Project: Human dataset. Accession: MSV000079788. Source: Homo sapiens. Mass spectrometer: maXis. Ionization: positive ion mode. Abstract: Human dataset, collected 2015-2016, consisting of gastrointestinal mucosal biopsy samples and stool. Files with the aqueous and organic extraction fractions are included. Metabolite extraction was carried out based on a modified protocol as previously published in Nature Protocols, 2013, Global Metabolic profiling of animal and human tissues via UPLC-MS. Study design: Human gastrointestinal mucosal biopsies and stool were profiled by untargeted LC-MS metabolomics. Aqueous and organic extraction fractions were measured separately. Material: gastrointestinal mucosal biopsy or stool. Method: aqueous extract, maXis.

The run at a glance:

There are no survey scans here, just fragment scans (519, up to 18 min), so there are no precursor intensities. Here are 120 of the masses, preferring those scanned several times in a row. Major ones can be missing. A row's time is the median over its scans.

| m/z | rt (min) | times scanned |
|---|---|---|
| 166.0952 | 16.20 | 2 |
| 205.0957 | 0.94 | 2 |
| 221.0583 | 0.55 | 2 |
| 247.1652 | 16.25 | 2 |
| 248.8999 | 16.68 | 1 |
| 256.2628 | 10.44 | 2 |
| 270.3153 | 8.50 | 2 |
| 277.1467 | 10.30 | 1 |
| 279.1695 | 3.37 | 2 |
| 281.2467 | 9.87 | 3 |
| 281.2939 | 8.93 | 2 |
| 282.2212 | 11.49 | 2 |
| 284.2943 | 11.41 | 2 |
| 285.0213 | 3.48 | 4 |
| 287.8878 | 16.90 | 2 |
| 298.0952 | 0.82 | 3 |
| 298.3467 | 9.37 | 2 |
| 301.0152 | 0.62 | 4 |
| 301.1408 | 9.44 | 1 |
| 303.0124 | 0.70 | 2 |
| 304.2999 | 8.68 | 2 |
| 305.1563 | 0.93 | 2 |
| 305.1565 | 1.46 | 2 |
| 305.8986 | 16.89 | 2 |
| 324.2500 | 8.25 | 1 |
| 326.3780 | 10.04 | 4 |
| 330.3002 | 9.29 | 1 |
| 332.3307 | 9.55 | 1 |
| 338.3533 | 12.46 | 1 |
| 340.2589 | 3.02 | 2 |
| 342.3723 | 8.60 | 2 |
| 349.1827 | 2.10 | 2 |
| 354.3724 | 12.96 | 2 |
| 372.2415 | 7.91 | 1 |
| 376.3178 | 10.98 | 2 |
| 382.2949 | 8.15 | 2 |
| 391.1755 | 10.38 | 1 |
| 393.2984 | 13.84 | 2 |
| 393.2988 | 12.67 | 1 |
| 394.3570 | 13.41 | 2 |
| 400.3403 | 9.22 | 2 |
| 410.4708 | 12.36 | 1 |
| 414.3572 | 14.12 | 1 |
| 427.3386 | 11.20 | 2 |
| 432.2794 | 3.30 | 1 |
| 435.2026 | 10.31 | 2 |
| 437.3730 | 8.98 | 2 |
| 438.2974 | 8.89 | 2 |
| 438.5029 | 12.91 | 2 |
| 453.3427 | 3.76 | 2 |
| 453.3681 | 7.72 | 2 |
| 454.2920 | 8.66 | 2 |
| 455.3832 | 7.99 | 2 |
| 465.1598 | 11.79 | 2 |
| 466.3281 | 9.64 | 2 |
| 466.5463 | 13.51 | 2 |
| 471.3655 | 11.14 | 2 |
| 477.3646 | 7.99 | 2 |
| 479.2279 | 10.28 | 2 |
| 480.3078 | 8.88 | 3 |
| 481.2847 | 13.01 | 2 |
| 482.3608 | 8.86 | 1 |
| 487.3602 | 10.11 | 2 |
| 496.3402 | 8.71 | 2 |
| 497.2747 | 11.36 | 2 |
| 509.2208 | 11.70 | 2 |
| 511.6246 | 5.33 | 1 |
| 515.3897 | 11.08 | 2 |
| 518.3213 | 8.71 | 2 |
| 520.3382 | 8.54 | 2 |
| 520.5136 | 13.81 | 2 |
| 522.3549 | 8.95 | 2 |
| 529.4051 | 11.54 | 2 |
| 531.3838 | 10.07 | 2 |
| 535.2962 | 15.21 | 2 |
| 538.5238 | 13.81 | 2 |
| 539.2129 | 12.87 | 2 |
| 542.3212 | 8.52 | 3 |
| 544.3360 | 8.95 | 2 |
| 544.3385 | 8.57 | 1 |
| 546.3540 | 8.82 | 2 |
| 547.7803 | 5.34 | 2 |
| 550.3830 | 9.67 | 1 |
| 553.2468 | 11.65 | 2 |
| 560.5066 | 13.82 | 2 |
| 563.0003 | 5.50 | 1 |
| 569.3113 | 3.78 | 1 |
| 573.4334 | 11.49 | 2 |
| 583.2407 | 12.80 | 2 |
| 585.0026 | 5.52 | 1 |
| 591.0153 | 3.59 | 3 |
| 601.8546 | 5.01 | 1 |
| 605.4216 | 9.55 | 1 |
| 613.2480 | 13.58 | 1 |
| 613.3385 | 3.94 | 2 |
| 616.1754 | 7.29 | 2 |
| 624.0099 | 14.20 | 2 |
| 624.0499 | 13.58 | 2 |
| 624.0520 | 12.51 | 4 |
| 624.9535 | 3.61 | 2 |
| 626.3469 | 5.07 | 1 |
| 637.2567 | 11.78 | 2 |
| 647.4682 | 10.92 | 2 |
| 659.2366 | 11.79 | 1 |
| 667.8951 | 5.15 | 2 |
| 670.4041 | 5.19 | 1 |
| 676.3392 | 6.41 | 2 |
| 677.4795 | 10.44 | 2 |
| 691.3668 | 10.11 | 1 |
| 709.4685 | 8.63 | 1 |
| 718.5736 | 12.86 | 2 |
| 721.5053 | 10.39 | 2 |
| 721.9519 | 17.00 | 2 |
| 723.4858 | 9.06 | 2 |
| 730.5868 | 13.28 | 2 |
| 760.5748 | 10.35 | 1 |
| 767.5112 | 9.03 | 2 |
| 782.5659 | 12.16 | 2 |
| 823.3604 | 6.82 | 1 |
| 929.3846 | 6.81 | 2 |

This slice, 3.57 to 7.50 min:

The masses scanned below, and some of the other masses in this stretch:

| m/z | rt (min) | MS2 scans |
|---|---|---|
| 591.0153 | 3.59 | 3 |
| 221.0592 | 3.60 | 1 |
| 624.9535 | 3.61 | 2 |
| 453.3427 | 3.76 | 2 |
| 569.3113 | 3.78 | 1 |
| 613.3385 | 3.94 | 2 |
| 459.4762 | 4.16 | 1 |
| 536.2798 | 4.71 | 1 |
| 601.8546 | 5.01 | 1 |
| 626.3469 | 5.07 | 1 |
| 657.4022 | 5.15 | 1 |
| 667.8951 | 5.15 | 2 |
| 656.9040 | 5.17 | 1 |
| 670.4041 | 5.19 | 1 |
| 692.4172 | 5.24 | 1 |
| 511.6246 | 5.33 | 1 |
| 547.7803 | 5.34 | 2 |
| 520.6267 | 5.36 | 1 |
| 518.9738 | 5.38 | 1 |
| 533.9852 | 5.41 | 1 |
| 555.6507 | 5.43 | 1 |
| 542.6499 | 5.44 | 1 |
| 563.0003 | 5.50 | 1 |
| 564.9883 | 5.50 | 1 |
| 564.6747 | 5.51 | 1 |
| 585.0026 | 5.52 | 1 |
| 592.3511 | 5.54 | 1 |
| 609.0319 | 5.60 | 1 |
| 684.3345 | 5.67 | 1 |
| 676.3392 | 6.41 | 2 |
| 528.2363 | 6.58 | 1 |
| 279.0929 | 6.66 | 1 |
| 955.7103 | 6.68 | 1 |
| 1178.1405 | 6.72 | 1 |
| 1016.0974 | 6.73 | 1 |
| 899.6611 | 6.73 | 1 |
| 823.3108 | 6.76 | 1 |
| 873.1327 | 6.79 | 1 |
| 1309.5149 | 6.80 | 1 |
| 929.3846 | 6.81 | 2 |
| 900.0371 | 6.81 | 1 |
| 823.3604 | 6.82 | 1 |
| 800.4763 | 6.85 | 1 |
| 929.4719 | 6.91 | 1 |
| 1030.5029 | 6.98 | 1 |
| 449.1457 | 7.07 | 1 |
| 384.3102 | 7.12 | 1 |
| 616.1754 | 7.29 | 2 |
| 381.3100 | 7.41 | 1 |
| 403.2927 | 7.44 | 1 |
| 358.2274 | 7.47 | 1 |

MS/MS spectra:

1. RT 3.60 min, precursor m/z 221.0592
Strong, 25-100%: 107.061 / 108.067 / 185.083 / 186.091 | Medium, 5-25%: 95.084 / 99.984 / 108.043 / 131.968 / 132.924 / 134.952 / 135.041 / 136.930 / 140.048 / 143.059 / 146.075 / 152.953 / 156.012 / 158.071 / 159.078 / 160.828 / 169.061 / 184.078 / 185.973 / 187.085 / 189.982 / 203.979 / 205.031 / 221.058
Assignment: Best ion formula, uncertain: C10H10ClN4+.
Annotated peaks:
m/z 107.061 C6H7N2+ loss of C4H3ClN2
m/z 143.059 C9H7N2+ loss of CH3ClN2
m/z 158.071 C9H8N3+ loss of CH2ClN
m/z 185.083 C10H9N4+ loss of HCl
m/z 221.058 C10H10ClN4+ precursor

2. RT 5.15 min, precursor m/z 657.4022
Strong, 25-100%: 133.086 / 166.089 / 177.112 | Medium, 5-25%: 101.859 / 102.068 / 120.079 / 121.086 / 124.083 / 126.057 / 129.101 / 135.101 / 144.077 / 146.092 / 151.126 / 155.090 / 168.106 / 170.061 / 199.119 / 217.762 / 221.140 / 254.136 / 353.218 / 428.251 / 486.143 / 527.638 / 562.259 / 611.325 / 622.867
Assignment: Fragments with one fitting formula: 135.101 C6H15O3+.

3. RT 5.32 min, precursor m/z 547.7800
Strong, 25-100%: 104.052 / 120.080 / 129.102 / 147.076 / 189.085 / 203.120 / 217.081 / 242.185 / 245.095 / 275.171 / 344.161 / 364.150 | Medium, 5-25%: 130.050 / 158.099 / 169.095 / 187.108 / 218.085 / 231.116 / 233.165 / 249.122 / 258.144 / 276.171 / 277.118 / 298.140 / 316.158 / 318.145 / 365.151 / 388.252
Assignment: Fragments with one fitting formula: 130.050 C5H8NO3+, 120.080 C8H10N+. Commonly read as 120.080 (phenylalanine immonium), though other structures fit.

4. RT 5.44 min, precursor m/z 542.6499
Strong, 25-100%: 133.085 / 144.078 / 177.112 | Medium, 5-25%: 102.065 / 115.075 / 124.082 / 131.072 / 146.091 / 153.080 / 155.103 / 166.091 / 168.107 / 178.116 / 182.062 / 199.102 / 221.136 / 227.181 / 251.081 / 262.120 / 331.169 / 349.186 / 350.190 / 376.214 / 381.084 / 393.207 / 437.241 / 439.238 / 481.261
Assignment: Fragments with one fitting formula: 102.065 C3H8N3O+.

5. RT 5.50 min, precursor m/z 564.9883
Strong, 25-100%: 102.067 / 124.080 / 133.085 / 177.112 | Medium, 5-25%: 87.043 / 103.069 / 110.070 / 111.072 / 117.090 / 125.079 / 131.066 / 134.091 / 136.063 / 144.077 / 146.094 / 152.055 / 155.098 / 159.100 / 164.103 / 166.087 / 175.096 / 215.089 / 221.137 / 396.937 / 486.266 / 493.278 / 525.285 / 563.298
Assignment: Fragments with one fitting formula: 87.043 C4H7O2+.

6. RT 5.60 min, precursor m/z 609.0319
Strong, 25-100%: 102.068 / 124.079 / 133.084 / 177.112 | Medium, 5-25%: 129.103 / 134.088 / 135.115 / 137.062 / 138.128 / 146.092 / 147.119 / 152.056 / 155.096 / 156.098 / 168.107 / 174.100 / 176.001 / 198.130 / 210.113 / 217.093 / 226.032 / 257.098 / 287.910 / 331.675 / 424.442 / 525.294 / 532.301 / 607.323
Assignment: Fragments with one fitting formula: 138.128 C9H16N+, 129.103 C6H13N2O+.

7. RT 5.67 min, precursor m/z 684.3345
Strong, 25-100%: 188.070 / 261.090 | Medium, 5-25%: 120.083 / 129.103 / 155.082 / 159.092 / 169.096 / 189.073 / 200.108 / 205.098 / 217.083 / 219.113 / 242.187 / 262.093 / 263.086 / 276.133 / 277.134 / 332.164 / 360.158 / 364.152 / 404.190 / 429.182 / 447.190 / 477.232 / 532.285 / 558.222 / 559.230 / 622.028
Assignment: Fragments with one fitting formula: 129.103 C6H13N2O+.

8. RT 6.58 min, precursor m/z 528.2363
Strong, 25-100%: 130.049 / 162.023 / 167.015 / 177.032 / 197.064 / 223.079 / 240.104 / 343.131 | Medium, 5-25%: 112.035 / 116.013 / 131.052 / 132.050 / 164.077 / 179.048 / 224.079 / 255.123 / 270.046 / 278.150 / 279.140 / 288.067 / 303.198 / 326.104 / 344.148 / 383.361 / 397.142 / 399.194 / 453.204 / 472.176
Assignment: Likely formula C24H37N3O8S ([M+H]+, ion C24H38N3O8S+). Likely class: Carboxylic acids and derivatives.
Annotated peaks:
m/z 130.049 C5H8NO3+
m/z 167.015 C8H7O2S+
m/z 240.104 C12H18NO2S+
m/z 255.123 C13H19O5+
m/z 279.140 C16H23O2S+
m/z 303.198 C16H31O3S+
m/z 326.104 C15H20NO5S+
m/z 343.131 C15H23N2O5S+ loss of C9H15NO3
m/z 397.142 C18H25N2O6S+ loss of C6H13NO2
m/z 399.194 C19H31N2O5S+ loss of C5H7NO3
m/z 453.204 C22H33N2O6S+ loss of C2H5NO2
m/z 472.176 C20H30N3O8S+ loss of C4H8

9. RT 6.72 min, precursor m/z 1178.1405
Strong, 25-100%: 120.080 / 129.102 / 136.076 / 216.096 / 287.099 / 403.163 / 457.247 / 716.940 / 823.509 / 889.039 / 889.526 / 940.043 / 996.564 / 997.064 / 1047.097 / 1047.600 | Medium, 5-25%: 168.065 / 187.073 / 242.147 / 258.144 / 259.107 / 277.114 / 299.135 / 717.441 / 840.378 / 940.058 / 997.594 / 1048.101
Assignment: Fragments with one fitting formula: 136.076 C8H10NO+, 120.080 C8H10N+. Commonly read as 136.076 (tyrosine immonium), 120.080 (phenylalanine immonium), though other structures fit.

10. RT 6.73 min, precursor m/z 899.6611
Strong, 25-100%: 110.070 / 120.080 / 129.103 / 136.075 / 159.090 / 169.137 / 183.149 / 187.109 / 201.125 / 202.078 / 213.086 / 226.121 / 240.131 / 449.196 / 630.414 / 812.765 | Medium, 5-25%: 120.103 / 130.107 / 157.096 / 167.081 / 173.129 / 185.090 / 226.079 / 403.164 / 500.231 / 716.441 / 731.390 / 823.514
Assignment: Fragments with one fitting formula: 129.103 C6H13N2O+, 120.103 C5H14NO2+, 120.080 C8H10N+. Commonly read as 120.080 (phenylalanine immonium), though other structures fit.

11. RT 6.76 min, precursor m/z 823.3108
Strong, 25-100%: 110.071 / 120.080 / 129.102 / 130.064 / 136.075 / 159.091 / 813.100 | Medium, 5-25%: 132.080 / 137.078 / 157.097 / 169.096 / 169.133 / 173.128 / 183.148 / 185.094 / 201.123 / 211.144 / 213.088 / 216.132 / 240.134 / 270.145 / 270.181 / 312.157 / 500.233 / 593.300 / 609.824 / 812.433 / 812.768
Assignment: Fragments with one fitting formula: 159.091 C10H11N2+, 120.080 C8H10N+. Commonly read as 159.091 (tryptophan immonium), 120.080 (phenylalanine immonium), though other structures fit.

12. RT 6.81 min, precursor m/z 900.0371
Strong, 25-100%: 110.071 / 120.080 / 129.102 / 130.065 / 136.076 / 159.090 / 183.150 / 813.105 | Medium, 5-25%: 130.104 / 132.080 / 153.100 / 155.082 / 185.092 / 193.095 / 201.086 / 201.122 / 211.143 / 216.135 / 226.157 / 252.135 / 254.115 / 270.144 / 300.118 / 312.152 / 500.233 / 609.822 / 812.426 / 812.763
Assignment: Fragments with one fitting formula: 132.080 C9H10N+, 130.065 C9H8N+, 120.080 C8H10N+. Commonly read as 130.065 (indole methylene), 120.080 (phenylalanine immonium), though other structures fit.

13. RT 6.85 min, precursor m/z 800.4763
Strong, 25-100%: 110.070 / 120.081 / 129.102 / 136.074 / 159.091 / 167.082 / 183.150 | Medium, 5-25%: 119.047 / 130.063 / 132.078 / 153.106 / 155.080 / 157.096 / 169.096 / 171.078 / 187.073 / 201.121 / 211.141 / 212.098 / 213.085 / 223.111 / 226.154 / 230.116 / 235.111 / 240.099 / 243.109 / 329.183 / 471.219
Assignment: Fragments with one fitting formula: 120.081 C8H10N+. Commonly read as 120.081 (phenylalanine immonium), though other structures fit.

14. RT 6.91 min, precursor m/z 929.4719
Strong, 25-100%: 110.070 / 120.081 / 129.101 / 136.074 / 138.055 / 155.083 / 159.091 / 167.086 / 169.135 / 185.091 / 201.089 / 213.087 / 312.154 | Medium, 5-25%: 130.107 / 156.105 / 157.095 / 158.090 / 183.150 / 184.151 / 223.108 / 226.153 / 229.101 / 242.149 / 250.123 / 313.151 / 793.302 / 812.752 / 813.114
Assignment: Fragments with one fitting formula: 169.135 C9H17N2O+, 159.091 C10H11N2+, 120.081 C8H10N+. Commonly read as 159.091 (tryptophan immonium), 120.081 (phenylalanine immonium), though other structures fit.

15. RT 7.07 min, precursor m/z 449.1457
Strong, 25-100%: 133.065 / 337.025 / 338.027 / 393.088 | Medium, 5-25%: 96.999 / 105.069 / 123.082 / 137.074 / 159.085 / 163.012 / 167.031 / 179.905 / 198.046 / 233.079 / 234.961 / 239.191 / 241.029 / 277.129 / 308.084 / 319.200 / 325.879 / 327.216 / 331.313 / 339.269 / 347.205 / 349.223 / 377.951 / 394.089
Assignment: Fragments with one fitting formula: 105.069 C8H9+.

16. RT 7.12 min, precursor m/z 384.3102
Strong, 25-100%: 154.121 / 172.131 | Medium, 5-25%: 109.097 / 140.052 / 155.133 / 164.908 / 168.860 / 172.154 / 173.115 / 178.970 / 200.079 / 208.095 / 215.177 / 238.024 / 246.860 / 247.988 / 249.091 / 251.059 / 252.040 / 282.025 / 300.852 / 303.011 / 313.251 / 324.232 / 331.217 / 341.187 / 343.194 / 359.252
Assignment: The ion is C22H42NO4+. A better scan would help confirm this. Some main peaks are unassigned, so the spectrum may be mixed.

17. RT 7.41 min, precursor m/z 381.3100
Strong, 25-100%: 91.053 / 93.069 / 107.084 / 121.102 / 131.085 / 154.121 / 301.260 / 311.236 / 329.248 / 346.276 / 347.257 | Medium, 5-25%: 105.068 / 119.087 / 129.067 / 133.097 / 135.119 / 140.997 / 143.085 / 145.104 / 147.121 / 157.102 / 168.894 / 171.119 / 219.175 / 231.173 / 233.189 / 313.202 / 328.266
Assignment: Fragments with one fitting formula: 157.102 C12H13+, 143.085 C11H11+, 131.085 C10H11+, 121.102 C9H13+, 93.069 C7H9+.

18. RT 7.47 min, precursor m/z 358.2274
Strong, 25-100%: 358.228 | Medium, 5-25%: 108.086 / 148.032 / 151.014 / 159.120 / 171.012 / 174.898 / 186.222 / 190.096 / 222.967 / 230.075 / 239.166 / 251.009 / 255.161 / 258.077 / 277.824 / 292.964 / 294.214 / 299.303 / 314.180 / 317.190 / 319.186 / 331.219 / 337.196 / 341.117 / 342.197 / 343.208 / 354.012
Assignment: Best ion formula, uncertain: C24H28N3+. A better scan would help confirm this.

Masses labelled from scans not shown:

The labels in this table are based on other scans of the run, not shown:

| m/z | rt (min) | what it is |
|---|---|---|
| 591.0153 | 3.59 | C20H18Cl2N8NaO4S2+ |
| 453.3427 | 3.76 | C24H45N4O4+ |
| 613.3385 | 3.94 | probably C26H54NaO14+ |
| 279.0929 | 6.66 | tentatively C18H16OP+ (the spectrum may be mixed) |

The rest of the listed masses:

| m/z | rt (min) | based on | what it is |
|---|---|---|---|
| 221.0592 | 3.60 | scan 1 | tentatively C10H10ClN4+ |
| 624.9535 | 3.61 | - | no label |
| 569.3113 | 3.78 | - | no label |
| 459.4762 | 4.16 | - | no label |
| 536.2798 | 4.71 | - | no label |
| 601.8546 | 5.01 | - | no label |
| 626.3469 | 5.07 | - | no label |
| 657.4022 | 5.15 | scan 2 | no label |
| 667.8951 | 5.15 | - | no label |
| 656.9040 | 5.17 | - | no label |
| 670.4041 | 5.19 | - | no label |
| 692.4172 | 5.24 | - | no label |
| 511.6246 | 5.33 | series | likely a PEG-type polymer or detergent, one of a series 44.026 Da apart in neutral mass |
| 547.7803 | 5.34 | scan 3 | no label |
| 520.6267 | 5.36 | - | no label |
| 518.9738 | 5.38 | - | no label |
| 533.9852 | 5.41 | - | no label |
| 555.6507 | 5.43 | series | likely a PEG-type polymer or detergent, one of a series 44.026 Da apart in neutral mass |
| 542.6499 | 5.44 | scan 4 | no label |
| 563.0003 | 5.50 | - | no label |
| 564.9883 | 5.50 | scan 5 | no label |
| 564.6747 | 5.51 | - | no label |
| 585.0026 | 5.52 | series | likely a PEG-type polymer or detergent, one of a series 44.026 Da apart in neutral mass |
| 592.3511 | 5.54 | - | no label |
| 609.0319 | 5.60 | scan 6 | no label |
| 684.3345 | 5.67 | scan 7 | no label |
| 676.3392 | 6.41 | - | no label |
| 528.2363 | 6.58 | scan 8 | probably C24H37N3O8S [M+H]+ |
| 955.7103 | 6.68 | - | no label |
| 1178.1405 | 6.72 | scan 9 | no label |
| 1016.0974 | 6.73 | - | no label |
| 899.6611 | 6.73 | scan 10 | no label |
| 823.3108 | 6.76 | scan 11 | no label |
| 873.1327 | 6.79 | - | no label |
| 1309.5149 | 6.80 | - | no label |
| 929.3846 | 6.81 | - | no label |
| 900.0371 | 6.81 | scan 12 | no label |
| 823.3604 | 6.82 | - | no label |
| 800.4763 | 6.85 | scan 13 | no label |
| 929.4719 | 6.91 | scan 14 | no label |
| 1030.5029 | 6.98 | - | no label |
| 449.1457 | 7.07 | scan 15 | no label |
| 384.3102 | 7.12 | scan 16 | probably C22H42NO4+ (the spectrum may be mixed) |
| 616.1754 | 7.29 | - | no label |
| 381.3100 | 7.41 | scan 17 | no label |
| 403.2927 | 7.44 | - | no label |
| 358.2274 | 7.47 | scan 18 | tentatively C24H28N3+ |